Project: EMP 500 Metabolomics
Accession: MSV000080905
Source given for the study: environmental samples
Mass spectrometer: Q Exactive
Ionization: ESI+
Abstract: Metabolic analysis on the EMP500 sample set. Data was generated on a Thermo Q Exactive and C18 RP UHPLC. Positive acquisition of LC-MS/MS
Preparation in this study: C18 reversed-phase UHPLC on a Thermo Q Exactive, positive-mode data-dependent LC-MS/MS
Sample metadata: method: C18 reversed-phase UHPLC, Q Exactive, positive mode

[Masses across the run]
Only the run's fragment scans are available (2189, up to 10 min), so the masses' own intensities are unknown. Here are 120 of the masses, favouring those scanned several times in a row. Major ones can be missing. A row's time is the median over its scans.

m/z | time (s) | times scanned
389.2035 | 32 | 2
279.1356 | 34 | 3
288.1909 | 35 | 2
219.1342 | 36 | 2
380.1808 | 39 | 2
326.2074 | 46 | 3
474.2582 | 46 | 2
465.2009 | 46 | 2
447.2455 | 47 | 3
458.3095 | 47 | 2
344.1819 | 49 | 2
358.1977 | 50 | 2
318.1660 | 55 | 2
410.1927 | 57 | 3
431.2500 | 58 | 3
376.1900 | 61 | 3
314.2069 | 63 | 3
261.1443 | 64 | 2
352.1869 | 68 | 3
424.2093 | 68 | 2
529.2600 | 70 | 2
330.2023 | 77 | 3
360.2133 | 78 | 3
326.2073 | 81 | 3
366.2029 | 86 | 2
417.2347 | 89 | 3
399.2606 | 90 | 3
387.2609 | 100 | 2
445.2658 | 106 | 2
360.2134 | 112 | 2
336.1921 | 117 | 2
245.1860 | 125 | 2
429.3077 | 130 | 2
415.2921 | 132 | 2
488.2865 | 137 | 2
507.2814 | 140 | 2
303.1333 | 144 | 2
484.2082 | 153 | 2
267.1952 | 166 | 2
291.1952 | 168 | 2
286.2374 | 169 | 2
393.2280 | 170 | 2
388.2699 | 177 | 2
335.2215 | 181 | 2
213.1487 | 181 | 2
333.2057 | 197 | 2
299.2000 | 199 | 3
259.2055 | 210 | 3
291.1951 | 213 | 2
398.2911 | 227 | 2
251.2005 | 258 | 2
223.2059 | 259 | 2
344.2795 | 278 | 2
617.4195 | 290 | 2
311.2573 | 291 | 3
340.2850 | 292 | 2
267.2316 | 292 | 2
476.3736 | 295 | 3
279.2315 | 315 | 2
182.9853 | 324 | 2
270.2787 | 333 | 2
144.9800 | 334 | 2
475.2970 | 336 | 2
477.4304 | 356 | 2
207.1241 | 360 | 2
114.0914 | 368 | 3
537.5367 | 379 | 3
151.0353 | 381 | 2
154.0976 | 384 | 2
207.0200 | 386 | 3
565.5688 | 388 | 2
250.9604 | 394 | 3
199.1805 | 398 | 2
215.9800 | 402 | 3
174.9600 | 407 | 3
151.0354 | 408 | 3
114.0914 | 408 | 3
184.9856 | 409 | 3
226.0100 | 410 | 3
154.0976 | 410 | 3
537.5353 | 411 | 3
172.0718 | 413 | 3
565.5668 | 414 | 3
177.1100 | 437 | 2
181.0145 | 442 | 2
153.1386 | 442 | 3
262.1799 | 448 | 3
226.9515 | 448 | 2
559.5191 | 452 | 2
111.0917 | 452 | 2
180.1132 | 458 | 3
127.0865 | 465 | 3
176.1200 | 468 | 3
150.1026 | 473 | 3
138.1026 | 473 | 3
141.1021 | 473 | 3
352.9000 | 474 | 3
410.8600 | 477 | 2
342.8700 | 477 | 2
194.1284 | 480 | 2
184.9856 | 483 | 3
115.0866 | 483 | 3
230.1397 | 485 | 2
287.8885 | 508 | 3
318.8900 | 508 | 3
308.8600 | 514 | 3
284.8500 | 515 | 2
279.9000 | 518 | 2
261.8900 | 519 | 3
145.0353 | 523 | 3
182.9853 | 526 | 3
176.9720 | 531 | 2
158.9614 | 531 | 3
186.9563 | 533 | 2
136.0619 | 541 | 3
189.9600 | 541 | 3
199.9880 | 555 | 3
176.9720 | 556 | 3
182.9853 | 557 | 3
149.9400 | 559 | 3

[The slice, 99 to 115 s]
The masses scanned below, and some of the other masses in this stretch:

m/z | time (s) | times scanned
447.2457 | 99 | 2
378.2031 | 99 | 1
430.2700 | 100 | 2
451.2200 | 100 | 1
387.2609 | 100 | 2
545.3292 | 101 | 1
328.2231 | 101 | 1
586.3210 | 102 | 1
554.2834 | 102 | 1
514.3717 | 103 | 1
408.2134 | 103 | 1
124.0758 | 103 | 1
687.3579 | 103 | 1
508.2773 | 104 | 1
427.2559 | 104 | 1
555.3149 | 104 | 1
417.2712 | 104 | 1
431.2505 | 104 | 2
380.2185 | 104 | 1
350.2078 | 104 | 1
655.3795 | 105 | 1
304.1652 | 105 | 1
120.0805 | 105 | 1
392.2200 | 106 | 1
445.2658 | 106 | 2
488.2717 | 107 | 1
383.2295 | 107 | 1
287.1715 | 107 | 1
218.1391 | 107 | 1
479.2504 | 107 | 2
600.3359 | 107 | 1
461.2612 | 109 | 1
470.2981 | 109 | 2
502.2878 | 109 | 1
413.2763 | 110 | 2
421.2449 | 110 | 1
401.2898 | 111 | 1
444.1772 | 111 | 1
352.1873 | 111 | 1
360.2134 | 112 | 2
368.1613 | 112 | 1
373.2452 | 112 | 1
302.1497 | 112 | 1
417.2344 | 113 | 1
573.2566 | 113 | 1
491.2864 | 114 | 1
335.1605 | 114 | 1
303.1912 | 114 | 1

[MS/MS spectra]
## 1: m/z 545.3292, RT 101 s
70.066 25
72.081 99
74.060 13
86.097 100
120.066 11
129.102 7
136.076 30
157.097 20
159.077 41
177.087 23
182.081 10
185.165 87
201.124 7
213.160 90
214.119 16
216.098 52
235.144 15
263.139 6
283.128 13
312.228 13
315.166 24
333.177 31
Ion C24H45N6O8+, likely [M+H]+ of C24H44N6O8; structure open.
Peaks:
  70.066: C4H8N+
  72.081: C4H10N+
  74.060: C3H8NO+
  86.097: C5H12N+
  120.066: C4H10NO3+
  129.102: C6H13N2O+
  136.076: C8H10NO+
  157.097: C7H13N2O2+
  159.077: C6H11N2O3+
  177.087: C6H13N2O4+
  182.081: C9H12NO3+
  185.165: C10H21N2O+
  201.124: C9H17N2O3+
  213.160: C11H21N2O2+
  214.119: C9H16N3O3+
  216.098: C8H14N3O4+
  235.144: C13H19N2O2+
  263.139: C14H19N2O3+
  283.128: C13H19N2O5+
  312.228: C16H30N3O3+
  315.166: C13H23N4O5+
  333.177: C13H25N4O6+
Chance of each structure for C24H44N6O8 [M+H]+:
  CC(C)CC(N)C(=O)NC(C(=O)NC(C(=O)NC(C(=O)NC(CC(N)=O)C(=O)O)C(C)O)C(C)C)C(C)C: 21%
  CC(C)CC(NC(=O)C(N)C(C)O)C(=O)NC(C(=O)NC(C(=O)NC(CC(N)=O)C(=O)O)C(C)C)C(C)C: 5%
  CC(C)CC(NC(=O)C(NC(=O)C(N)C(C)C)C(C)C)C(=O)NC(CCC(N)=O)C(=O)NC(CO)C(=O)O: 3%
  other: 71%

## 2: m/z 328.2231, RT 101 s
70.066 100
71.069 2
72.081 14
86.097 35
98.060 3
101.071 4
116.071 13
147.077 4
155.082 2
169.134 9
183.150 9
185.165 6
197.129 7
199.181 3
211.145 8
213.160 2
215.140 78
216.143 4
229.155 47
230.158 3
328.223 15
Ion C16H30N3O4+, likely [M+H]+ of C16H29N3O4; structure open.
Peaks:
  70.066: C4H8N+
  72.081: C4H10N+
  86.097: C5H12N+
  116.071: C5H10NO2+
  169.134: C9H17N2O+
  183.150: C10H19N2O+
  185.165: C10H21N2O+
  197.129: C10H17N2O2+
  211.145: C11H19N2O2+
  215.140: C10H19N2O3+
  229.155: C11H21N2O3+
  328.223: C16H30N3O4+ precursor
Chance of each structure for C16H29N3O4 [M+H]+:
  Ile-Pro-Val, CCC(C)C(N)C(=O)N1CCCC1C(=O)NC(C(=O)O)C(C)C: 28%
  Leu-Pro-Val, CC(C)CC(N)C(=O)N1CCCC1C(=O)NC(C(=O)O)C(C)C: 10%
  CCC(C)C(NC(=O)C1CCCN1C(=O)C(N)C(C)C)C(=O)O: 3%
  other: 59%

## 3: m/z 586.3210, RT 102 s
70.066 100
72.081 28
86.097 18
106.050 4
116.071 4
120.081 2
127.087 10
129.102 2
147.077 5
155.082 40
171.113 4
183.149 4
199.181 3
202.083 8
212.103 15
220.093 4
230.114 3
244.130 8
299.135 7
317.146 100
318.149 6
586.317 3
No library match. No confident formula. Low-mass fragments fit 86.097 C5H12N+, 72.081 C4H10N+, 70.066 C4H8N+.

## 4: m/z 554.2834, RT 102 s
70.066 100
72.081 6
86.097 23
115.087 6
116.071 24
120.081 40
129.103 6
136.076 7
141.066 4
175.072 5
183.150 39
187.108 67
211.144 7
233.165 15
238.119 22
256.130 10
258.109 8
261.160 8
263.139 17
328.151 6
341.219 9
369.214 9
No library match. No confident formula. Low-mass fragments fit 120.081 C8H10N+, 116.071 C5H10NO2+, 115.087 C5H11N2O+, 86.097 C5H12N+, 72.081 C4H10N+, 70.066 C4H8N+.

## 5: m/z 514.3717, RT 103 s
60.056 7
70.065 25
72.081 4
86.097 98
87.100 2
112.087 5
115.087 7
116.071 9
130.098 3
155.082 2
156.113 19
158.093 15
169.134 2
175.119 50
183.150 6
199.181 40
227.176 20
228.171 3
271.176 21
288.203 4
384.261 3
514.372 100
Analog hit: leucylleucylarginine | CC(C)CC(N)C(=O)NC(CC(C)C)C(=O)NC(CCCN=C(N)N)C(=O)O | [M+H]+ | delta +113.0841 | +C6H11NO. Formula C24H47N7O5, [M+H]+. Suggests a leucine or isoleucine residue added. The formula is firmer than the structure.
Peaks:
  70.065: C4H8N+
  72.081: C4H10N+
  86.097: C5H12N+
  112.087: C5H10N3+
  115.087: C5H11N2O+
  116.071: C5H10NO2+
  130.098: C5H12N3O+
  156.113: C7H14N3O+
  158.093: C6H12N3O2+
  175.119: C6H15N4O2+
  183.150: C10H19N2O+
  199.181: C11H23N2O+
  227.176: C12H23N2O2+
  228.171: C11H22N3O2+
  271.176: C12H23N4O3+
  288.203: C12H26N5O3+
  384.261: C18H34N5O4+
  514.372: C24H48N7O5+ precursor

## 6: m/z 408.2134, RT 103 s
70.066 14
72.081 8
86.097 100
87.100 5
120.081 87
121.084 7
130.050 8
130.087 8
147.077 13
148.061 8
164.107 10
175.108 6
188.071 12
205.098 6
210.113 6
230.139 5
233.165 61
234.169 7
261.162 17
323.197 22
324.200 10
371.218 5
Tentatively Leu-Phe-Glu, CC(C)CC(N)C(=O)NC(Cc1ccccc1)C(=O)NC(CCC(=O)O)C(=O)O or a related isomer (C20H29N3O6, [M+H]+). Class: Polypeptides.
Peaks:
  70.066: C4H8N+
  72.081: C4H10N+
  86.097: C5H12N+
  120.081: C8H10N+
  130.050: C5H8NO3+
  130.087: C6H12NO2+
  147.077: C5H11N2O3+
  148.061: C5H10NO4+
  164.107: C10H14NO+
  175.108: C7H15N2O3+
  188.071: C11H10NO2+
  205.098: C11H13N2O2+
  210.113: C11H16NO3+
  230.139: C11H20NO4+
  233.165: C14H21N2O+
  261.162: C15H21N2O2+
  323.197: C17H27N2O4+

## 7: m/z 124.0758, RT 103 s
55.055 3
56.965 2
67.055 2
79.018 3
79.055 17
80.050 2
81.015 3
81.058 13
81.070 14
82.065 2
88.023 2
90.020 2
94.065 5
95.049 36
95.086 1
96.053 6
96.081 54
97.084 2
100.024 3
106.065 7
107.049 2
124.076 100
Ion formula C7H10NO+; adduct and structure open.
Peaks:
  55.055: C4H7+
  79.018: C5H3O+
  79.055: C6H7+
  81.070: C6H9+
  94.065: C6H8N+
  95.049: C6H7O+
  96.081: C6H10N+
  106.065: C7H8N+
  124.076: C7H10NO+ precursor

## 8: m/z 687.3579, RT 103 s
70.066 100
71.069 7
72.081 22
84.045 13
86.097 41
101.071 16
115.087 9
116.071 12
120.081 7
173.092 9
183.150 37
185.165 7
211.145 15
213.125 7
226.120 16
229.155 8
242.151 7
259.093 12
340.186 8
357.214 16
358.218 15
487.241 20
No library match. No confident formula. Low-mass fragments fit 173.092 C7H13N2O3+, 120.081 C8H10N+, 116.071 C5H10NO2+, 115.087 C5H11N2O+, 101.071 C4H9N2O+, 86.097 C5H12N+, 84.045 C4H6NO+, 72.081 C4H10N+, 70.066 C4H8N+.

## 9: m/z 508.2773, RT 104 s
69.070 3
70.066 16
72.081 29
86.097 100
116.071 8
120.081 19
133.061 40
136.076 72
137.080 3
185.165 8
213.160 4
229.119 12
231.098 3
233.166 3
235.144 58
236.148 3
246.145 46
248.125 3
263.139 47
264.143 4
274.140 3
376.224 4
Best ion formula, uncertain: C24H38N5O7+.
Peaks:
  70.066: C4H8N+
  72.081: C4H10N+
  86.097: C5H12N+
  116.071: C5H10NO2+
  120.081: C8H10N+
  133.061: C4H9N2O3+
  136.076: C8H10NO+
  185.165: C10H21N2O+
  213.160: C11H21N2O2+
  229.119: C10H17N2O4+
  235.144: C13H19N2O2+
  246.145: C10H20N3O4+
  263.139: C14H19N2O3+
  376.224: C20H30N3O4+
Chance of each structure for C24H37N5O7 [M+H]+:
  CC(C)C(NC(=O)C(CCC(N)=O)NC(=O)C(NC(=O)C(N)Cc1ccc(O)cc1)C(C)C)C(=O)O: 8%
  CCC(C)C(NC(=O)C(Cc1ccc(O)cc1)NC(=O)C(N)C(C)C)C(=O)NC(CC(N)=O)C(=O)O (in silico): 4%
  CCC(C)C(NC(=O)C(NC(=O)C(N)Cc1ccc(O)cc1)C(C)C)C(=O)NC(CC(N)=O)C(=O)O (in silico): 3%
  CC(C)CC(NC(=O)C(NC(=O)C(N)Cc1ccc(O)cc1)C(C)C)C(=O)NC(CC(N)=O)C(=O)O (in silico): 3%
  other: 82%

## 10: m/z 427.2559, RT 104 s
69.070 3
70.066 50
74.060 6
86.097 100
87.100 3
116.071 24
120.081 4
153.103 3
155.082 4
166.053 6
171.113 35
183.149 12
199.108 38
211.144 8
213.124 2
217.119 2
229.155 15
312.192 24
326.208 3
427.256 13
Ion C20H35N4O6+, likely [M+H]+ of C20H34N4O6; structure open. Class: Polypeptides.
Peaks:
  70.066: C4H8N+
  74.060: C3H8NO+
  86.097: C5H12N+
  116.071: C5H10NO2+
  120.081: C8H10N+
  171.113: C8H15N2O2+
  183.149: C10H19N2O+
  199.108: C9H15N2O3+
  211.144: C11H19N2O2+
  229.155: C11H21N2O3+
  312.192: C15H26N3O4+
  427.256: C20H35N4O6+ precursor
Chance of each structure for C20H34N4O6 [M+H]+:
  CCC(C)C(NC(=O)C1CCCN1C(=O)C(N)C(C)O)C(=O)N1CCCC1C(=O)O (in silico): 7%
  CC(C)CC(NC(=O)C1CCCN1C(=O)C(N)C(C)O)C(=O)N1CCCC1C(=O)O (in silico): 6%
  other: 87%

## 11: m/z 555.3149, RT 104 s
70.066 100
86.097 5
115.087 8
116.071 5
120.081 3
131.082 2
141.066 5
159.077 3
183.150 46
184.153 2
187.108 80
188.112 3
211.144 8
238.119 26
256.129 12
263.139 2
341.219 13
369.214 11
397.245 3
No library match. No confident formula. Low-mass fragments fit 141.066 C6H9N2O2+, 115.087 C5H11N2O+, 86.097 C5H12N+, 70.066 C4H8N+.

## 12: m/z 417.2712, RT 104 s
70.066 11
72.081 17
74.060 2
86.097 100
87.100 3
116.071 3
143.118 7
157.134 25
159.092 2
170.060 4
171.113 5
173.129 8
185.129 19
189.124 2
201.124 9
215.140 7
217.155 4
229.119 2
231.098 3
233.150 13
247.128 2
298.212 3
Ion C19H37N4O6+, likely [M+H]+ of C19H36N4O6; structure open. Class: Polypeptides.
Peaks:
  70.066: C4H8N+
  72.081: C4H10N+
  86.097: C5H12N+
  143.118: C7H15N2O+
  157.134: C8H17N2O+
  170.060: C11H8NO+
  171.113: C8H15N2O2+
  173.129: C8H17N2O2+
  185.129: C9H17N2O2+
  201.124: C9H17N2O3+
  215.140: C10H19N2O3+
  217.155: C10H21N2O3+
  233.150: C10H21N2O4+

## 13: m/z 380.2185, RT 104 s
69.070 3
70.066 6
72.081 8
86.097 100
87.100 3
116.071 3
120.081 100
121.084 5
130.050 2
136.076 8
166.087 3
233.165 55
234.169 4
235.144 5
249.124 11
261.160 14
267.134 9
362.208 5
Ion C19H30N3O5+, likely [M+H]+ of C19H29N3O5; structure open. Class: Polypeptides.
Peaks:
  70.066: C4H8N+
  72.081: C4H10N+
  86.097: C5H12N+
  120.081: C8H10N+
  136.076: C8H10NO+
  233.165: C14H21N2O+
  235.144: C13H19N2O2+
  249.124: C13H17N2O3+
  261.160: C15H21N2O2+
  267.134: C13H19N2O4+
  362.208: C19H28N3O4+
Chance of each structure for C19H29N3O5 [M+H]+:
  Ile-Phe-Thr, CCC(C)C(N)C(=O)NC(Cc1ccccc1)C(=O)NC(C(=O)O)C(C)O: 22%
  Leu-Phe-Thr, CC(C)CC(N)C(=O)NC(Cc1ccccc1)C(=O)NC(C(=O)O)C(C)O: 19%
  other: 59%

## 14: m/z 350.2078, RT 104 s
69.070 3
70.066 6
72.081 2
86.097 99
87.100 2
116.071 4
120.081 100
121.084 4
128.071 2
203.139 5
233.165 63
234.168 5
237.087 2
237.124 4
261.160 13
Tentatively Phe-Ile-Ala, CCC(C)C(NC(=O)C(N)Cc1ccccc1)C(=O)NC(C)C(=O)O or a related isomer (C18H27N3O4, [M+H]+). Class: Polypeptides.
Peaks:
  70.066: C4H8N+
  86.097: C5H12N+
  116.071: C5H10NO2+
  120.081: C8H10N+
  203.139: C9H19N2O3+
  233.165: C14H21N2O+
  261.160: C15H21N2O2+
Chance of each structure for C18H27N3O4 [M+H]+:
  Phe-Ile-Ala, CCC(C)C(NC(=O)C(N)Cc1ccccc1)C(=O)NC(C)C(=O)O: 7%
  Leu-Phe-Ala, CC(C)CC(N)C(=O)NC(Cc1ccccc1)C(=O)NC(C)C(=O)O: 6%
  Ile-Phe-Ala, CCC(C)C(N)C(=O)NC(Cc1ccccc1)C(=O)NC(C)C(=O)O: 4%
  Phe-Ala-Ile, CCC(C)C(NC(=O)C(C)NC(=O)C(N)Cc1ccccc1)C(=O)O: 3%
  other: 80%

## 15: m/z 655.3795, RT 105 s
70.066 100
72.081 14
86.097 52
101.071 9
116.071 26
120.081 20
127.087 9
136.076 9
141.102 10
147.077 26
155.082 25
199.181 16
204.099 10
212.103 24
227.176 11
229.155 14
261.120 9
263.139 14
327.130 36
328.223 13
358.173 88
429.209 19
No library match. No confident formula. Low-mass fragments fit 120.081 C8H10N+, 116.071 C5H10NO2+, 101.071 C4H9N2O+, 86.097 C5H12N+, 72.081 C4H10N+, 70.066 C4H8N+.

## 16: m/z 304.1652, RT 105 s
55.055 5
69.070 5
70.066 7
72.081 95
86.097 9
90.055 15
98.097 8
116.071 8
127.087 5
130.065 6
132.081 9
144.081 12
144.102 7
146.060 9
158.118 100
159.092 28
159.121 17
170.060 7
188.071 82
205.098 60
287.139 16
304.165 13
Likely Val-trp, CC(C)C(N)C(=O)NC(Cc1c[nH]c2ccccc12)C(=O)O or a close isomer (C16H21N3O3, [M+H]+). Class: Carboxylic acids and derivatives.
Peaks:
  55.055: C4H7+
  69.070: C5H9+
  70.066: C4H8N+
  72.081: C4H10N+
  86.097: C5H12N+
  90.055: C3H8NO2+
  98.097: C6H12N+
  116.071: C5H10NO2+
  127.087: C6H11N2O+
  130.065: C9H8N+
  132.081: C9H10N+
  144.081: C10H10N+
  144.102: C7H14NO2+
  146.060: C9H8NO+
  158.118: C8H16NO2+
  159.092: C10H11N2+
  170.060: C11H8NO+
  188.071: C11H10NO2+
  205.098: C11H13N2O2+
  287.139: C16H19N2O3+
  304.165: C16H22N3O3+ precursor

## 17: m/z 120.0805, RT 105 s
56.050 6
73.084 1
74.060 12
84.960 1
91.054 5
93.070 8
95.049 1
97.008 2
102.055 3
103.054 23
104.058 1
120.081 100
Ion formula C8H10N+; adduct and structure open. May be an in-source fragment.
Peaks:
  56.050: C3H6N+
  91.054: C7H7+
  93.070: C7H9+
  103.054: C8H7+
  120.081: C8H10N+ precursor

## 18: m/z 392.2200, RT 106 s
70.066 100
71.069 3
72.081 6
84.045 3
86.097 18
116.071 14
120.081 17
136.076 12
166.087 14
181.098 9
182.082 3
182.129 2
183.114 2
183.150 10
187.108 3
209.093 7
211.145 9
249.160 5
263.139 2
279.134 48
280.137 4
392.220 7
Tentatively Ile-Pro-Tyr, CCC(C)C(N)C(=O)N1CCCC1C(=O)NC(Cc1ccc(O)cc1)C(=O)O or a related isomer (C20H29N3O5, [M+H]+). Class: Carboxylic acids and derivatives.
Peaks:
  70.066: C4H8N+
  72.081: C4H10N+
  86.097: C5H12N+
  116.071: C5H10NO2+
  120.081: C8H10N+
  136.076: C8H10NO+
  166.087: C9H12NO2+
  181.098: C9H13N2O2+
  183.150: C10H19N2O+
  209.093: C10H13N2O3+
  211.145: C11H19N2O2+
  249.160: C14H21N2O2+
  279.134: C14H19N2O4+
  392.220: C20H30N3O5+ precursor
Chance of each structure for C20H29N3O5 [M+H]+:
  Ile-Pro-Tyr, CCC(C)C(N)C(=O)N1CCCC1C(=O)NC(Cc1ccc(O)cc1)C(=O)O: 29%
  Leu-Pro-Tyr, CC(C)CC(N)C(=O)N1CCCC1C(=O)NC(Cc1ccc(O)cc1)C(=O)O: 15%
  other: 56%

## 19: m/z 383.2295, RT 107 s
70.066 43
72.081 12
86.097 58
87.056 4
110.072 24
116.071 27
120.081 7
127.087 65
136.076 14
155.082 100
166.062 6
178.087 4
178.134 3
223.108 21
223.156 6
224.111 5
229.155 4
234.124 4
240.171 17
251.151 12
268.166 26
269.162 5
Ion C18H31N4O5+, likely [M+H]+ of C18H30N4O5; structure open. Class: Polypeptides. A better scan would help confirm this.
Peaks:
  70.066: C4H8N+
  72.081: C4H10N+
  86.097: C5H12N+
  87.056: C3H7N2O+
  110.072: C5H8N3+
  116.071: C5H10NO2+
  120.081: C8H10N+
  127.087: C6H11N2O+
  136.076: C8H10NO+
  155.082: C7H11N2O2+
  166.062: C7H8N3O2+
  223.108: C11H15N2O3+
  223.156: C11H19N4O+
  229.155: C11H21N2O3+
  240.171: C12H22N3O2+
  251.151: C12H19N4O2+
  268.166: C13H22N3O3+
  269.162: C12H21N4O3+
Chance of each structure for C18H30N4O5 [M+H]+:
  CC(C)CC(NC(=O)C1CCCN1C(=O)C1CCCN1C(=O)CN)C(=O)O (in silico): 8%
  CCC(C)C(NC(=O)C1CCCN1C(=O)C1CCCN1C(=O)CN)C(=O)O (in silico): 5%
  other: 87%

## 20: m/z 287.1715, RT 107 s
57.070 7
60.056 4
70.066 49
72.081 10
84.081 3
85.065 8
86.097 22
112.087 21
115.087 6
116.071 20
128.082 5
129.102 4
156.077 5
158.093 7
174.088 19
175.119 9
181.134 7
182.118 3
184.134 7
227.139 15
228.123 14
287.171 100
Ion C12H23N4O4+, likely [M+H]+ of C12H22N4O4; structure open. Class: Carboxylic acids and derivatives.
Peaks:
  57.070: C4H9+
  70.066: C4H8N+
  72.081: C4H10N+
  84.081: C5H10N+
  85.065: C5H9O+
  86.097: C5H12N+
  112.087: C5H10N3+
  115.087: C5H11N2O+
  116.071: C5H10NO2+
  128.082: C5H10N3O+
  129.102: C6H13N2O+
  156.077: C6H10N3O2+
  158.093: C6H12N3O2+
  174.088: C6H12N3O3+
  175.119: C6H15N4O2+
  181.134: C10H17N2O+
  182.118: C10H16NO2+
  184.134: C10H18NO2+
  227.139: C11H19N2O3+
  228.123: C11H18NO4+
  287.171: C12H23N4O4+ precursor

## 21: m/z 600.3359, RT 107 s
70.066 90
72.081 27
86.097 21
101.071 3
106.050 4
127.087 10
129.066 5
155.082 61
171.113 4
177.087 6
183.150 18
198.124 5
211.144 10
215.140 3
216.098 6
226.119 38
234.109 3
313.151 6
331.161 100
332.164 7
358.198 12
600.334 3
Ion C26H46N7O9+, likely [M+H]+ of C26H45N7O9; structure open.
Peaks:
  70.066: C4H8N+
  72.081: C4H10N+
  86.097: C5H12N+
  127.087: C6H11N2O+
  129.066: C5H9N2O2+
  155.082: C7H11N2O2+
  171.113: C8H15N2O2+
  177.087: C6H13N2O4+
  183.150: C10H19N2O+
  198.124: C9H16N3O2+
  211.144: C11H19N2O2+
  226.119: C10H16N3O3+
  331.161: C13H23N4O6+
  358.198: C16H28N3O6+
  600.334: C26H46N7O9+ precursor

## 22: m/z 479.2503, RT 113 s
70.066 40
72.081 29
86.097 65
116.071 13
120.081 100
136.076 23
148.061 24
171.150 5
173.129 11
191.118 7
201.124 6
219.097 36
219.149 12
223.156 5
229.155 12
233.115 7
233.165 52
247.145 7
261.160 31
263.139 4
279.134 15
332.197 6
Ion C23H35N4O7+, likely [M+H]+ of C23H34N4O7; structure open.
Peaks:
  70.066: C4H8N+
  72.081: C4H10N+
  86.097: C5H12N+
  116.071: C5H10NO2+
  120.081: C8H10N+
  136.076: C8H10NO+
  148.061: C5H10NO4+
  171.150: C9H19N2O+
  173.129: C8H17N2O2+
  191.118: C11H15N2O+
  201.124: C9H17N2O3+
  219.097: C8H15N2O5+
  219.149: C13H19N2O+
  223.156: C11H19N4O+
  229.155: C11H21N2O3+
  233.115: C9H17N2O5+
  233.165: C14H21N2O+
  247.145: C14H19N2O2+
  261.160: C15H21N2O2+
  263.139: C14H19N2O3+
  279.134: C14H19N2O4+
  332.197: C18H26N3O3+

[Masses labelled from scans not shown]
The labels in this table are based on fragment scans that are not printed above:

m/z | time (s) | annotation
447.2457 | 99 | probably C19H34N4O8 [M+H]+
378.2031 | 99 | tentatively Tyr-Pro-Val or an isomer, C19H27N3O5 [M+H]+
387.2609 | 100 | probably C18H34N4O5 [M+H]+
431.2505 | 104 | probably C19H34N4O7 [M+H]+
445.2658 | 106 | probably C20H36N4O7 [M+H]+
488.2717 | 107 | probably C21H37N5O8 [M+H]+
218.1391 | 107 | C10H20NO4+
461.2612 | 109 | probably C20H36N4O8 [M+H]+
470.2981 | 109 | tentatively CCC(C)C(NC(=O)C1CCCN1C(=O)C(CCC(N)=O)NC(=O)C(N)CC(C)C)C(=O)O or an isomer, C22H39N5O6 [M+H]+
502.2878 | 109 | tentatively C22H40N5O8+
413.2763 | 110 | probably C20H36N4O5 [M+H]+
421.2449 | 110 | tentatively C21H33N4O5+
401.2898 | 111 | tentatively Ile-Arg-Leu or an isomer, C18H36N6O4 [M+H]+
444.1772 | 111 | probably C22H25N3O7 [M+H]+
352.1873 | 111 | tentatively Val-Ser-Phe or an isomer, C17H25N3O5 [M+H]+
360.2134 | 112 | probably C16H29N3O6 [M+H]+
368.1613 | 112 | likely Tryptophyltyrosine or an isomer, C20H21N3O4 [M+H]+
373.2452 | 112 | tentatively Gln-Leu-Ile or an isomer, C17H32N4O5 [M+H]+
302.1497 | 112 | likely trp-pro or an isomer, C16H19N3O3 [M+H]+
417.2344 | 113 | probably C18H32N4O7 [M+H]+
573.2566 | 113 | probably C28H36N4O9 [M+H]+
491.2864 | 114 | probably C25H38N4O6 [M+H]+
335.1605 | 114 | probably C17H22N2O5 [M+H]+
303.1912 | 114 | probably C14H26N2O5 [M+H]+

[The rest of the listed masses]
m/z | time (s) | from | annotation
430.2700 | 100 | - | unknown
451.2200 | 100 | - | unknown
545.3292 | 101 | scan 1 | probably C24H44N6O8 [M+H]+
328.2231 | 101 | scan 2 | probably C16H29N3O4 [M+H]+
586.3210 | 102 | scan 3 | unknown
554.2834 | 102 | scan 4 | unknown
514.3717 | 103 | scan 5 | probably C24H47N7O5 [M+H]+
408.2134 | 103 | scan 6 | tentatively Leu-Phe-Glu or an isomer, C20H29N3O6 [M+H]+
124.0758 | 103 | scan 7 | C7H10NO+
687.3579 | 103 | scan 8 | unknown
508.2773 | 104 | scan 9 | tentatively C24H38N5O7+
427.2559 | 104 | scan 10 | probably C20H34N4O6 [M+H]+
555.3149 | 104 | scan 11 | unknown
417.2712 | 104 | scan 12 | probably C19H36N4O6 [M+H]+
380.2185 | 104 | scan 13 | probably C19H29N3O5 [M+H]+
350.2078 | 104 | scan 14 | tentatively Phe-Ile-Ala or an isomer, C18H27N3O4 [M+H]+
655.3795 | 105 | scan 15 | unknown
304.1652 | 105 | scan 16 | likely Val-trp or an isomer, C16H21N3O3 [M+H]+
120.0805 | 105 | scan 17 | C8H10N+
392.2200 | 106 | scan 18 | tentatively Ile-Pro-Tyr or an isomer, C20H29N3O5 [M+H]+
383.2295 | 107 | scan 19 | probably C18H30N4O5 [M+H]+
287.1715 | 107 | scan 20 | probably C12H22N4O4 [M+H]+
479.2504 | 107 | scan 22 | probably C23H34N4O7 [M+H]+
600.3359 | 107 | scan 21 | probably C26H45N7O9 [M+H]+